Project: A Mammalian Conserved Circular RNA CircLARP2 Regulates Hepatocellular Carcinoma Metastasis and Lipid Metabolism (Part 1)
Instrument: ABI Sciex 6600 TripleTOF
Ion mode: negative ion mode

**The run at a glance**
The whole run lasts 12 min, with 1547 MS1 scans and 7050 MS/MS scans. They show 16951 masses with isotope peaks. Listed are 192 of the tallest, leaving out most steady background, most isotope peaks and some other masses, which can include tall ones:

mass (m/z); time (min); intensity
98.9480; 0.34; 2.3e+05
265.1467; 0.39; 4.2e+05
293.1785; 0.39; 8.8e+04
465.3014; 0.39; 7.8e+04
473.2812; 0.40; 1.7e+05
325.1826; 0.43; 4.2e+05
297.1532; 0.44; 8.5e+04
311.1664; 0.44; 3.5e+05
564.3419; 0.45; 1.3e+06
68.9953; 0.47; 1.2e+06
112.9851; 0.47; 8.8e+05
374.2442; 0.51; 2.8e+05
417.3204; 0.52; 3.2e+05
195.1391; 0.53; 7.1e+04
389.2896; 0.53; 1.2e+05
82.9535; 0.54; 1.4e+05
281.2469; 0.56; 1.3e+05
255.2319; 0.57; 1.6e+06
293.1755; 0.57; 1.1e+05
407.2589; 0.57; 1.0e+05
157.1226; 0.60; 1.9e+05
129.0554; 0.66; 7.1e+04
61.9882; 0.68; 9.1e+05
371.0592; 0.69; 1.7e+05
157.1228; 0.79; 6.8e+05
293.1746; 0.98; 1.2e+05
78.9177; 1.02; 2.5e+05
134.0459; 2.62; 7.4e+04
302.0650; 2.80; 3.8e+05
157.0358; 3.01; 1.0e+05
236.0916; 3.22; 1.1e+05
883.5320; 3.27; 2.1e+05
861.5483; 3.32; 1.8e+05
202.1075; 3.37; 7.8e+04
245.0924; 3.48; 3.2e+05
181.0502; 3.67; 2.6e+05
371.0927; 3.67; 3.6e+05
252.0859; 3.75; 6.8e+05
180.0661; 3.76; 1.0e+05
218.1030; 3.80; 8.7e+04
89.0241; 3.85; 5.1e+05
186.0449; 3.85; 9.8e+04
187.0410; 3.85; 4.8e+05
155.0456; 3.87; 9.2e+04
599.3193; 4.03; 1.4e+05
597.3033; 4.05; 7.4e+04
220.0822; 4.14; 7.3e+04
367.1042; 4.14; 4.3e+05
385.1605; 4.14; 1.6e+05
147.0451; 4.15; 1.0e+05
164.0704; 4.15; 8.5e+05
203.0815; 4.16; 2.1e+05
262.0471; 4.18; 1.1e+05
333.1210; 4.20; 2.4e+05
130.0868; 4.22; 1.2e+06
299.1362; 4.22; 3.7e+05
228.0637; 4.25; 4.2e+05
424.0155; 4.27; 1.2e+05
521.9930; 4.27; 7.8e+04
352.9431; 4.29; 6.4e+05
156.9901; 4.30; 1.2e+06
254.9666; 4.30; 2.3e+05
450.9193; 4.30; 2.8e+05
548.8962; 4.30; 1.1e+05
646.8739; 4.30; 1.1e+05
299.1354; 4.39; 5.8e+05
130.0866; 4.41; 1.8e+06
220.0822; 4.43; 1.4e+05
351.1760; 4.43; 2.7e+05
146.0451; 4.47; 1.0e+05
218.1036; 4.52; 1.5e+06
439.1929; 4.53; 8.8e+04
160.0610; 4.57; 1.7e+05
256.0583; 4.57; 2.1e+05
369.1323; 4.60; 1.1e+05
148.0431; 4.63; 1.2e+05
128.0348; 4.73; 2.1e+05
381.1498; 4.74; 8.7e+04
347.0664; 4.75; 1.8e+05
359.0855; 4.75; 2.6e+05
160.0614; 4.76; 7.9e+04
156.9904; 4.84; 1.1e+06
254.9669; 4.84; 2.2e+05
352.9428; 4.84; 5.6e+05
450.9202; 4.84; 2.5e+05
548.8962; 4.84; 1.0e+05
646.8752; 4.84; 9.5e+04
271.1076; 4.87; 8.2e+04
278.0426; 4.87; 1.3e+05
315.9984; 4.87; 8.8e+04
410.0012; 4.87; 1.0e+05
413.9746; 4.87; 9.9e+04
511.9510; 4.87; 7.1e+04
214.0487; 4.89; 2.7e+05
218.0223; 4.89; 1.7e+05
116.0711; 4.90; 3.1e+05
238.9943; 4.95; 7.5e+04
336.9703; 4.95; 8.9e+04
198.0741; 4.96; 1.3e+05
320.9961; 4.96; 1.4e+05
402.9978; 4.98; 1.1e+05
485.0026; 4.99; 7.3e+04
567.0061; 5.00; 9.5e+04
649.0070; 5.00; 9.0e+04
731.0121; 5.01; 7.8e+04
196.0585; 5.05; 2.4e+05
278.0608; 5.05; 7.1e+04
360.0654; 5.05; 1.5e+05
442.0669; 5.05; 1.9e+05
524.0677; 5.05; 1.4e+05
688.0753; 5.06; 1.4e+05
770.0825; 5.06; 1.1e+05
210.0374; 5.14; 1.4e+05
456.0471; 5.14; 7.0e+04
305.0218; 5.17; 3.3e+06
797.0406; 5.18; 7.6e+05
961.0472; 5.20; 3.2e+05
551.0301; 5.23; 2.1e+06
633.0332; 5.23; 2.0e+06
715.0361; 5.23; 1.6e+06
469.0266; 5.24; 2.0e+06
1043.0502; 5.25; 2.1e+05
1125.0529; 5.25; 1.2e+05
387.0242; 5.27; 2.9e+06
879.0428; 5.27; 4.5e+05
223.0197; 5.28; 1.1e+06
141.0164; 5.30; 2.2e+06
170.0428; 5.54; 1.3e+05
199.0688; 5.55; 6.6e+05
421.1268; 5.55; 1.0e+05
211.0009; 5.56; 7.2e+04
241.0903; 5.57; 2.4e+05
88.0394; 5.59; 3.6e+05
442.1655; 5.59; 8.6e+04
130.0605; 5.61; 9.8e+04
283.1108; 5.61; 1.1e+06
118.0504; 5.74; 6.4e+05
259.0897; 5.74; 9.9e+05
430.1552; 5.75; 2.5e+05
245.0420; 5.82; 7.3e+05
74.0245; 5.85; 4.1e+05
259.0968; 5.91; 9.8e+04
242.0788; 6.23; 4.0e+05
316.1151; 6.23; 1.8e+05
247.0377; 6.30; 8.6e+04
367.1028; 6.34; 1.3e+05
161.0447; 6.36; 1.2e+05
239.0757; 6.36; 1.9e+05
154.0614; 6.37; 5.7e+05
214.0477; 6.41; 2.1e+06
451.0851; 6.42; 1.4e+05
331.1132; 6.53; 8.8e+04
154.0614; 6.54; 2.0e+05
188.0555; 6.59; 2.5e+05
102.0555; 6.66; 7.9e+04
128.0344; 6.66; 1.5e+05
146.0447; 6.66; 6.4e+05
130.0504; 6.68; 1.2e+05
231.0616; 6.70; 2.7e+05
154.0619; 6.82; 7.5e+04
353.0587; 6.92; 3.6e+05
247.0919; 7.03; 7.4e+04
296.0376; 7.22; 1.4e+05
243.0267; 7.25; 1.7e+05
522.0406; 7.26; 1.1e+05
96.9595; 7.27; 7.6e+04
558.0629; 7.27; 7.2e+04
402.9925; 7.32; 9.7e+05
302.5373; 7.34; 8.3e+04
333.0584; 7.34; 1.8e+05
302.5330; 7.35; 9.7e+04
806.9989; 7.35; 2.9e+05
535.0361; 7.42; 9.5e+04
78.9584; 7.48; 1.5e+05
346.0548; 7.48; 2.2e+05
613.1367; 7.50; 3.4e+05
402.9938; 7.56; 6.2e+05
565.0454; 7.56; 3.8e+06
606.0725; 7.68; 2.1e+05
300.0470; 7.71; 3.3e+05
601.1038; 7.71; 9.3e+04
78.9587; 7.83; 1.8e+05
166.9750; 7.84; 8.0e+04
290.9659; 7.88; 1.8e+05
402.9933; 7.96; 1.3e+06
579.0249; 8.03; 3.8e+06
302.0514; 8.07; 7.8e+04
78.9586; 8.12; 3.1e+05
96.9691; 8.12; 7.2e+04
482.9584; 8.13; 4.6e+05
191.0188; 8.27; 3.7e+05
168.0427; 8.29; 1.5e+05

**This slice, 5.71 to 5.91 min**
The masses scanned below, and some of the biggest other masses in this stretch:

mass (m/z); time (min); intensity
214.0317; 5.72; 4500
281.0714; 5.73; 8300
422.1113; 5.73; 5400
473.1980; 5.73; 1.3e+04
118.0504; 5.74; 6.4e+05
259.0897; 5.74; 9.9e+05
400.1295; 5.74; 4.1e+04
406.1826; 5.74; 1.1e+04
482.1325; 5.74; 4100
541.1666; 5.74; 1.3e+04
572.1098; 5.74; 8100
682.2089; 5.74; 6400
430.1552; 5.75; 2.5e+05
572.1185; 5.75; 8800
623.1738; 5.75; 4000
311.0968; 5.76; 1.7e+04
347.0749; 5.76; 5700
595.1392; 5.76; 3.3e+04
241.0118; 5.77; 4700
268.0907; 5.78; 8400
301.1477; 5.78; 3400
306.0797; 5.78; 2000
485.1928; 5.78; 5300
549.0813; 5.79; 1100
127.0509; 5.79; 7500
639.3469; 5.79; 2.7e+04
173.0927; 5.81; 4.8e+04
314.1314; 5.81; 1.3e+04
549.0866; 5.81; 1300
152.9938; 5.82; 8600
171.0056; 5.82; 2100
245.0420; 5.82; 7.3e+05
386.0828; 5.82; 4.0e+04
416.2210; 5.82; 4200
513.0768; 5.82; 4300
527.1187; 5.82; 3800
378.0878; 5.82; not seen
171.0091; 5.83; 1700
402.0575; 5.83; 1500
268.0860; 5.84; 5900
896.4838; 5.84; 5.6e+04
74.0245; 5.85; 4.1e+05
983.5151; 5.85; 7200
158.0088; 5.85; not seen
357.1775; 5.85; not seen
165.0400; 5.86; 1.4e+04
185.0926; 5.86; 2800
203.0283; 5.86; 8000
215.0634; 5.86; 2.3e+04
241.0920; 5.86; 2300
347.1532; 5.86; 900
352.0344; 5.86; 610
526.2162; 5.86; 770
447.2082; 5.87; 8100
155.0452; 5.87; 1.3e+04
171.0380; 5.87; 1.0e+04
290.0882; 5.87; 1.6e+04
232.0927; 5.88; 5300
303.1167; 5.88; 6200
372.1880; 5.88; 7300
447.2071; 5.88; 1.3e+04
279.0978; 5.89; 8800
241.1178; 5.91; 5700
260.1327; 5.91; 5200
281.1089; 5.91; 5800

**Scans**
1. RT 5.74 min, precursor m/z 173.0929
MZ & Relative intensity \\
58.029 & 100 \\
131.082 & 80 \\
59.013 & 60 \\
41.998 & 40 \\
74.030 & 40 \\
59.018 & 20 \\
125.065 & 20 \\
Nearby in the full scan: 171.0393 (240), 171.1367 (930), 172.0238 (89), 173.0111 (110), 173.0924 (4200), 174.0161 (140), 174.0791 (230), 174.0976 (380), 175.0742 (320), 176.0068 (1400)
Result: C7H13N2O3-; most likely C7H14N2O3 as [M-H]-. No structure assigned. Confidence 0.89. Likely class: Carboxylic acids and derivatives.
Fragment ions:
131.082: C5H11N2O2- (C2H2O lost)
59.013: C2H3O2-
58.029: C2H4NO-
41.998: CNO-

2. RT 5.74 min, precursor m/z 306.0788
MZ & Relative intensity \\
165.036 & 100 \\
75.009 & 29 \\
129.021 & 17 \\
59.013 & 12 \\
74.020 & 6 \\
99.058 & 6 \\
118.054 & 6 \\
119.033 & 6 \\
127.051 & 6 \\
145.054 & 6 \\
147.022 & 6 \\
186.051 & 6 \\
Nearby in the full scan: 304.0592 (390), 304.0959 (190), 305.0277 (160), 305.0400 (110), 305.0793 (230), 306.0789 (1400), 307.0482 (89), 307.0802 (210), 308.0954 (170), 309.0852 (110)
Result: By mass alone: 99.058 C4H7N2O-, 75.009 C2H3O3-, 59.013 C2H3O2-. Formula: undetermined. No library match.

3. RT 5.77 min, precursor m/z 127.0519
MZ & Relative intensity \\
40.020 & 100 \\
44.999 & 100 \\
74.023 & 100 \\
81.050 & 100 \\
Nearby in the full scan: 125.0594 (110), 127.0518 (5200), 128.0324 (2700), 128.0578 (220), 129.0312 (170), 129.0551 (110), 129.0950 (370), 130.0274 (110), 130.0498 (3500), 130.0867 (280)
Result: The ion is C5H7N2O2-. Confidence 0.99. Likely class: Carboxylic acids and derivatives.
Fragment ions:
44.999: CHO2- (C4H6N2 lost)
40.020: C2H2N- (C3H5NO2 lost)

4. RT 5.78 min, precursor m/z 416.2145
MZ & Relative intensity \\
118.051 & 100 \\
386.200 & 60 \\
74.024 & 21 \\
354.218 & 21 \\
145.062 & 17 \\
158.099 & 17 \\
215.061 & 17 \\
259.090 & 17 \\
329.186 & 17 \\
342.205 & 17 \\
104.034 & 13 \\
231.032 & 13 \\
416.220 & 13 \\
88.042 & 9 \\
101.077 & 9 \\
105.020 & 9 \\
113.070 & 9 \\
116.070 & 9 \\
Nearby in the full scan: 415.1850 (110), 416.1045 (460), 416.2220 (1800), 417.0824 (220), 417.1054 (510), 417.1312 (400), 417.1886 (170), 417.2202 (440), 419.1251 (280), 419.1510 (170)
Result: By mass alone: 118.051 C4H8NO3-, 104.034 C3H6NO3-, 88.042 C3H6NO2-, 74.024 C2H4NO2-. Commonly read as 74.024 (glycinate), though other structures fit. Formula: undetermined. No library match.

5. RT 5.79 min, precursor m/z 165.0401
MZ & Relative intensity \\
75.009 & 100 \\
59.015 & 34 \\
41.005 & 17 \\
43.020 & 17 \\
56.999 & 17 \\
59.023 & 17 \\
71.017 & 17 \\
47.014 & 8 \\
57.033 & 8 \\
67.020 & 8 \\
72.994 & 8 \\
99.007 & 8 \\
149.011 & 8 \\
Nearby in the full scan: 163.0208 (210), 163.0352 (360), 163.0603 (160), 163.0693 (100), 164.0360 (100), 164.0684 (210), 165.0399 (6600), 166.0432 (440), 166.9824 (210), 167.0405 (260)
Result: C5H9O6-; most likely C5H10O6 as [M-H]-. No structure assigned. A better scan would help confirm this. Confidence 0.80.
Chance of each structure for C5H10O6 [M-H]-:
Xylonic acid, O=C(O)C(O)C(O)C(O)CO: 24%
none of these: 76%
Fragment ions:
99.007: C4H3O3-
75.009: C2H3O3- (C3H6O3 lost)
72.994: C2HO3- (C3H8O3 lost)
67.020: C4H3O-
57.033: C3H5O-
56.999: C2HO2-
47.014: CH3O2-
43.020: C2H3O-

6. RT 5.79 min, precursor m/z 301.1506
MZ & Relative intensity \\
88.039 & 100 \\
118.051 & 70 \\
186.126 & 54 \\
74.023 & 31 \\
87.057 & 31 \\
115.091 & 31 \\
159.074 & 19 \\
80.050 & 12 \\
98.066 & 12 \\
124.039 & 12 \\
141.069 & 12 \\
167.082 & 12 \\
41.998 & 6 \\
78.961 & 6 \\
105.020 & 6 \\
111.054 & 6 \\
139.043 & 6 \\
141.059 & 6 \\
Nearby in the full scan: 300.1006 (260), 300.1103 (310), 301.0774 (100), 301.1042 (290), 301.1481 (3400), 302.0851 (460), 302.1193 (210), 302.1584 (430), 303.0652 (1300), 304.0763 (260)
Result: C12H21N4O5-; most likely C12H22N4O5 as [M-H]-. No structure assigned. Confidence 0.95.
Chance of each structure for C12H22N4O5 [M-H]-:
CC(N)C(=O)NC(C)C(=O)NC(C)C(=O)NC(C)C(=O)O: 39%
none of these: 61%
Fragment ions:
186.126: C8H16N3O2-
167.082: C8H11N2O2-
124.039: C6H6NO2-
118.051: C4H8NO3-
87.057: C3H7N2O-
80.050: C5H6N-
41.998: CNO-

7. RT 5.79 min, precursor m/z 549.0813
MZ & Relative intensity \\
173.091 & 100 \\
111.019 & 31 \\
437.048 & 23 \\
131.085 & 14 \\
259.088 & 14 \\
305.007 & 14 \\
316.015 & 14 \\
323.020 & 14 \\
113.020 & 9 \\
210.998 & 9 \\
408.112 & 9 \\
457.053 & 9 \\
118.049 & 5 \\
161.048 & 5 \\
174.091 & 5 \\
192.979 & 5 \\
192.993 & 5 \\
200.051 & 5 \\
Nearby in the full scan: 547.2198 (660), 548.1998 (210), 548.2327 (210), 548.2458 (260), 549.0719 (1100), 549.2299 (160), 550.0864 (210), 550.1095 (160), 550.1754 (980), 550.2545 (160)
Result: Ion formula probably C18H22N4O14P-. A better scan would help confirm this.

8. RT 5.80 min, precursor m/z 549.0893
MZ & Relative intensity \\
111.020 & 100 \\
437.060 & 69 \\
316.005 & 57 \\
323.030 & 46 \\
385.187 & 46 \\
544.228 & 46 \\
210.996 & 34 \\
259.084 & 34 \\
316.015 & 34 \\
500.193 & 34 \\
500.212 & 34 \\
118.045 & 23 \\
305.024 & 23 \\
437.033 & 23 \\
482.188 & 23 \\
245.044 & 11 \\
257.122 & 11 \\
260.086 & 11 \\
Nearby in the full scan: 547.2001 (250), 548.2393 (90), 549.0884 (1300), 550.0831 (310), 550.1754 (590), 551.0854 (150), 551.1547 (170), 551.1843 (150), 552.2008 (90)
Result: Ion formula probably C18H22N4O14P-. Confidence 0.58.
Fragment ions:
437.033: C12H14N4O12P-
111.020: C4H3N2O2-

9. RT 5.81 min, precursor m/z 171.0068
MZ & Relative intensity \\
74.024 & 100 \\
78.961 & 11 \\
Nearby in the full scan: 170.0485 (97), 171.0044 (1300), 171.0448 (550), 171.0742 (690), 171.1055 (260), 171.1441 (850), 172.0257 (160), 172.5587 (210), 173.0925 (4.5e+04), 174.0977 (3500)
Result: Ion formula probably C3H8O6P-. This ion alone may not settle the call. Much of the strong signal is not assigned to this ion. The spectrum may be mixed.

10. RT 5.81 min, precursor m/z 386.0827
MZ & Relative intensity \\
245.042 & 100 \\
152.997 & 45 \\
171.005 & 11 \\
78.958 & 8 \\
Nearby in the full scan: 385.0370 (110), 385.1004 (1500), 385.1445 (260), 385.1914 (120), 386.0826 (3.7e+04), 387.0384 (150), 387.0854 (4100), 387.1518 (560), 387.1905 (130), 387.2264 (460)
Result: Ranked ion formulas (unconfirmed): C17H21ClNO5S- 0.10. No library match.

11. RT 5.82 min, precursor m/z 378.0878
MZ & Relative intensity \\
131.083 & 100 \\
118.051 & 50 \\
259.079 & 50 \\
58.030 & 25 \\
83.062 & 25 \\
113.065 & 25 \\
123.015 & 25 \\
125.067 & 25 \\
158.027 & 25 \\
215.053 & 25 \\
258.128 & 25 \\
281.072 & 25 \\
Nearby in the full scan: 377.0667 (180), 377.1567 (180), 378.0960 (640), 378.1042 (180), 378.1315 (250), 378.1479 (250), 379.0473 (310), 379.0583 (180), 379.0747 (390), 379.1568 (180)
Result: By mass alone: 118.051 C4H8NO3-, 83.062 C4H7N2-, 58.030 C2H4NO-. Formula: undetermined. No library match.

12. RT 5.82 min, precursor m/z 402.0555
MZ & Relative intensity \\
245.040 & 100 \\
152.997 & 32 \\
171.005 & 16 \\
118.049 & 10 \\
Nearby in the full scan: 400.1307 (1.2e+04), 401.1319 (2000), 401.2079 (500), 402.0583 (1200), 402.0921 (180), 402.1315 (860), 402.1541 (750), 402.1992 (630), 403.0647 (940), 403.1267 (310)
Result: By mass alone: 118.049 C4H8NO3-. Ranked ion formulas (unconfirmed): C20H17ClNO4S- 0.10. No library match. The spectrum may be mixed.

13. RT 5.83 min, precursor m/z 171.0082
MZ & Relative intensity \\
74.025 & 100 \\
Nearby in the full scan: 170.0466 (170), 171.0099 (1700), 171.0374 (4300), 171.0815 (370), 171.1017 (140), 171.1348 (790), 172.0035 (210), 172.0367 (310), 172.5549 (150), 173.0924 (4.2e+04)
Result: The ion is C10H3O3-. May be an in-source fragment. Much of the strong signal is not assigned to this ion. The spectrum may be mixed.

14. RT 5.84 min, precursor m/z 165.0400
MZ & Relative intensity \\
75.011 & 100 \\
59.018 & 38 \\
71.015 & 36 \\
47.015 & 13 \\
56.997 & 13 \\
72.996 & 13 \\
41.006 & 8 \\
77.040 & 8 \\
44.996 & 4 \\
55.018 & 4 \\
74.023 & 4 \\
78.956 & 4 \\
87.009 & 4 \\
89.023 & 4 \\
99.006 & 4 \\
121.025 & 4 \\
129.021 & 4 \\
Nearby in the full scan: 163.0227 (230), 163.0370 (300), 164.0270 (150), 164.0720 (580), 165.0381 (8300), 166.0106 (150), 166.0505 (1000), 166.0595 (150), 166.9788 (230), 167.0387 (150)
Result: Ion formula probably C5H9O6-. A better scan would help confirm this. Much of the strong signal is not assigned to this ion.

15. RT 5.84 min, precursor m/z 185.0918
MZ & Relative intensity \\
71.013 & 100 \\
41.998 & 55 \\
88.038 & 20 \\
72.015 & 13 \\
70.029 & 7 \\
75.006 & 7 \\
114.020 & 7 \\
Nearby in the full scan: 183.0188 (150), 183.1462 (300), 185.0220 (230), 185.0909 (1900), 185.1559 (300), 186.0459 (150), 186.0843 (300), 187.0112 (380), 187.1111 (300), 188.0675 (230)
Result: Ion formula probably C8H13N2O3-. A better scan would help confirm this. Confidence 0.76.
Fragment ions:
114.020: C4H4NO3- (C4H9N lost)
71.013: C3H3O2-
70.029: C3H4NO-
41.998: CNO-

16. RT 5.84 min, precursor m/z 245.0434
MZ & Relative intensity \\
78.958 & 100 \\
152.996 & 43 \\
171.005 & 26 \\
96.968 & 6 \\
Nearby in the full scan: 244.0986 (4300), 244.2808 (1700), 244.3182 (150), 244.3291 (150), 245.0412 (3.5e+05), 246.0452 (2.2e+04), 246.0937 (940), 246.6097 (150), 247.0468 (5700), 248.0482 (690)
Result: The ion is C6H14O8P-. Confidence 1.00.
Fragment ions:
152.996: C3H6O5P- (C3H8O3 lost)
96.968: H2O4P-
78.958: O3P-

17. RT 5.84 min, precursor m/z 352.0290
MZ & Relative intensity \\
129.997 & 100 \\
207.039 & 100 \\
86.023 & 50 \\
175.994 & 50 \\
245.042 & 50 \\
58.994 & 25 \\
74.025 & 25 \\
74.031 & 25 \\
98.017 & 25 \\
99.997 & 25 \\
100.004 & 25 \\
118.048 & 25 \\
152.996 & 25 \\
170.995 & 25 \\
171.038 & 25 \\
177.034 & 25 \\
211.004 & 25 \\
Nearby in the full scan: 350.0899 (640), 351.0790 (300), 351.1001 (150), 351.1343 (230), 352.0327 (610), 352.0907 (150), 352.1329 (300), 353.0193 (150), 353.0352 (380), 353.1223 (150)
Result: By mass alone: 100.004 C3H2NO3-, 74.025 C2H4NO2-. Commonly read as 74.025 (glycinate), though other structures fit. Formula: undetermined. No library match.

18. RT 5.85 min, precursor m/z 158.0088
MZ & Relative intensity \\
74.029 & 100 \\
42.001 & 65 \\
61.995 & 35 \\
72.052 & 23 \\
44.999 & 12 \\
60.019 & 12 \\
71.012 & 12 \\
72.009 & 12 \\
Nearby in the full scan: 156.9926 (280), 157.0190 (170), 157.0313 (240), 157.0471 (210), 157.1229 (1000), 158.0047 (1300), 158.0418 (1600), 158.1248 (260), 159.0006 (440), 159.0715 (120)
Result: Precursor loses C3H2O3 to 72.009. By mass alone: 72.009 C2H2NO2-. Formula: undetermined. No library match.

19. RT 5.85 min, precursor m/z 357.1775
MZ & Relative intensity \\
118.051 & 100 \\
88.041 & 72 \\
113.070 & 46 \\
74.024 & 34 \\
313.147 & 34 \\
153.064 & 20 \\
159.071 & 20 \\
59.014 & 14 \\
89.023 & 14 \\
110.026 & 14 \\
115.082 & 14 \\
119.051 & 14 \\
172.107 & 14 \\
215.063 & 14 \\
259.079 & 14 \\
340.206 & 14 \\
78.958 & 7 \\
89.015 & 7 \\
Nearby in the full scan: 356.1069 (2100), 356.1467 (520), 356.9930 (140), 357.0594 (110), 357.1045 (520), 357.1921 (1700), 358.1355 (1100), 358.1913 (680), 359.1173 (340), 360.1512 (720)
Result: By mass alone: 118.051 C4H8NO3-, 88.041 C3H6NO2-, 74.024 C2H4NO2-, 59.014 C2H3O2-. Commonly read as 74.024 (glycinate), though other structures fit. Formula: undetermined. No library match.

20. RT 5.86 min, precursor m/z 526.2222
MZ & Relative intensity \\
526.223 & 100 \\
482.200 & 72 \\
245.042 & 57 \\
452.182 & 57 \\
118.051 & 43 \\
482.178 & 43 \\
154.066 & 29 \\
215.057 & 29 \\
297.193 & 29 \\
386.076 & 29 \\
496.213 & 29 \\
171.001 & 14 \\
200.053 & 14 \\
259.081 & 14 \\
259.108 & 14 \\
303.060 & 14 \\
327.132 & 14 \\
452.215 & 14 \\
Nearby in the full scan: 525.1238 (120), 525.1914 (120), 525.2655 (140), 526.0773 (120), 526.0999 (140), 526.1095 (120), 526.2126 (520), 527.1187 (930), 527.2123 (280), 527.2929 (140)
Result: Precursor loses CH2O to 496.213. By mass alone: 118.051 C4H8NO3-. Formula: undetermined. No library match.

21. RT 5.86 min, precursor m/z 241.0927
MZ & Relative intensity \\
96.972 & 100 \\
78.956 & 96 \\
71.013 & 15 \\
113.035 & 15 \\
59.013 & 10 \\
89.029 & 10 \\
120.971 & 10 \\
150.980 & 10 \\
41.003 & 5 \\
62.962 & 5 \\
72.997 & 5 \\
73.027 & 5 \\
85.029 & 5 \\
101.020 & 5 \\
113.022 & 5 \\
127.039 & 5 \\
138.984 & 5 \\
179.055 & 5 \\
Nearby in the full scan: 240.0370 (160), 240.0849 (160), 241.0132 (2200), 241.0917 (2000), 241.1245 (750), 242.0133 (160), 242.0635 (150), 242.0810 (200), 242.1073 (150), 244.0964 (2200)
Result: Ion formula probably C8H17O8-. A better scan would help confirm this. Much of the strong signal is not assigned to this ion. The spectrum may be mixed.

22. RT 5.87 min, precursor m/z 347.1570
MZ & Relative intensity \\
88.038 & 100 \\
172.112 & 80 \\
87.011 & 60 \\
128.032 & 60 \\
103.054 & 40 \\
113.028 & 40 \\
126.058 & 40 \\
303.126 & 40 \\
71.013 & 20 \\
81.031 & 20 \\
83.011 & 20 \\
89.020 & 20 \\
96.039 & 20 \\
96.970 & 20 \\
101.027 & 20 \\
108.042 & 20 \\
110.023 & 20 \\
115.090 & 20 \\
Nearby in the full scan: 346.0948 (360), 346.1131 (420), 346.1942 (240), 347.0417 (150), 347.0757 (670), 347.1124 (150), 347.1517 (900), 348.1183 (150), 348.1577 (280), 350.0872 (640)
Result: C13H23N4O7-; most likely C12H22N4O5 as [M+HCOO]-. No structure assigned. This ion alone may not settle the call. Confidence 0.90.
Fragment ions:
172.112: C12H14N-
71.013: C3H3O2-

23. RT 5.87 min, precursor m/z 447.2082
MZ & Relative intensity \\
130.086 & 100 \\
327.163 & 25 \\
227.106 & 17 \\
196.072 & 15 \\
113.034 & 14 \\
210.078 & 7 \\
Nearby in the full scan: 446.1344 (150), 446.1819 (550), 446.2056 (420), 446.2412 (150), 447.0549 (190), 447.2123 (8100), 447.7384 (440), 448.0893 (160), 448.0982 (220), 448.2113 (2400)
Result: C18H31N4O9-; most likely C18H32N4O9 as [M-H]-. No structure assigned. Confidence 0.98.
Chance of each structure for C18H32N4O9 [M-H]-:
CC(=O)NC1C(NC(=O)CC(N)C(=O)NC(CC(C)C)C(=O)O)OC(CO)C(O)C1O (in silico): 9%
CCC(C)C(NC(=O)C(N)CC(=O)NC1OC(CO)C(O)C(O)C1NC(C)=O)C(=O)O (in silico): 4%
none of these: 87%
Fragment ions:
210.078: C10H12NO4-
196.072: C8H10N3O3-
130.086: C6H12NO2-

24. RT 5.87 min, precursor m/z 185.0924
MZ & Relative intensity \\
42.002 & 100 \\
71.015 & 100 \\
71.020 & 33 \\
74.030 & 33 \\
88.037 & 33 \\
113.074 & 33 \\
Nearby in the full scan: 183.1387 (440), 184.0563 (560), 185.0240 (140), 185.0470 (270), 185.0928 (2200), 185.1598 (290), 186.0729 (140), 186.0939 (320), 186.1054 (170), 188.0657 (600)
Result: Ion formula probably C8H13N2O3-. Much of the strong signal is not assigned to this ion.

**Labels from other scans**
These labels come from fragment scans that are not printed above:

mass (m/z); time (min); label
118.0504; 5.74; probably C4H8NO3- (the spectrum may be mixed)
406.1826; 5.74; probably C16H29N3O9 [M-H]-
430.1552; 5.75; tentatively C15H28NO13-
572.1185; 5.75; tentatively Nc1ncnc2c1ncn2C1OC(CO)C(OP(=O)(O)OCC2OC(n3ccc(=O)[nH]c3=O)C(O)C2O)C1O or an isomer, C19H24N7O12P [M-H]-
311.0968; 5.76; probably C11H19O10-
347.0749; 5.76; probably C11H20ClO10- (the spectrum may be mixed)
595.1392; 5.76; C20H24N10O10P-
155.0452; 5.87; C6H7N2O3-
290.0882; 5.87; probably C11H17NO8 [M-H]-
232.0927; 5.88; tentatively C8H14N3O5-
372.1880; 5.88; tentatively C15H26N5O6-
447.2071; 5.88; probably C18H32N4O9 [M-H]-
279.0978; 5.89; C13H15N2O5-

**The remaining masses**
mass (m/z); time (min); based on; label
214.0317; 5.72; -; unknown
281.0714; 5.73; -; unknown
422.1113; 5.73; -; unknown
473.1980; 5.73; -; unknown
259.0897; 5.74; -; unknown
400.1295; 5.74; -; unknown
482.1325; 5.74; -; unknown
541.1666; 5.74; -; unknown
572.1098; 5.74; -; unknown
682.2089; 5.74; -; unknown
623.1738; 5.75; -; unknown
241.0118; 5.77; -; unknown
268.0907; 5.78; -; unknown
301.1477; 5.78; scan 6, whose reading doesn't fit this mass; unknown
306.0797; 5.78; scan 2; unknown
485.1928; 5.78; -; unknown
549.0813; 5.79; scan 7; tentatively C18H22N4O14P-
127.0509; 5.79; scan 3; C5H7N2O2-
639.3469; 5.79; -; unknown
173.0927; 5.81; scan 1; probably C7H14N2O3 [M-H]-
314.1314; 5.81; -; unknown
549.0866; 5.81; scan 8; tentatively C18H22N4O14P-
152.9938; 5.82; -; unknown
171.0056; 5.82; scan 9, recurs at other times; tentatively C3H8O6P- (the spectrum may be mixed) (perhaps background, or a peak's tail)
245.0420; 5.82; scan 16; C6H14O8P-
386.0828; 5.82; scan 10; unknown
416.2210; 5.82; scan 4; unknown
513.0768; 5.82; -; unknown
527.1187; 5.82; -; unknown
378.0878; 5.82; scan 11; unknown
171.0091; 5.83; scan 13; probably C10H3O3- (the spectrum may be mixed)
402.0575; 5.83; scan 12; unknown
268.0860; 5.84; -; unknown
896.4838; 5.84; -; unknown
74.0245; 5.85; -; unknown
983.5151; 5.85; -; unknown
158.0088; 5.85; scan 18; unknown
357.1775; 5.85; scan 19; unknown
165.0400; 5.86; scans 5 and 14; probably C5H10O6 [M-H]-
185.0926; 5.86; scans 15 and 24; tentatively C8H13N2O3-
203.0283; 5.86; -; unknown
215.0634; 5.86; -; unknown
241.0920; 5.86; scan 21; tentatively C8H17O8- (the spectrum may be mixed)
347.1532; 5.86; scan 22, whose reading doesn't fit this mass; unknown
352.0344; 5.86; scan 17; unknown
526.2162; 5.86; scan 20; unknown
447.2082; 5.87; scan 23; probably C18H32N4O9 [M-H]-
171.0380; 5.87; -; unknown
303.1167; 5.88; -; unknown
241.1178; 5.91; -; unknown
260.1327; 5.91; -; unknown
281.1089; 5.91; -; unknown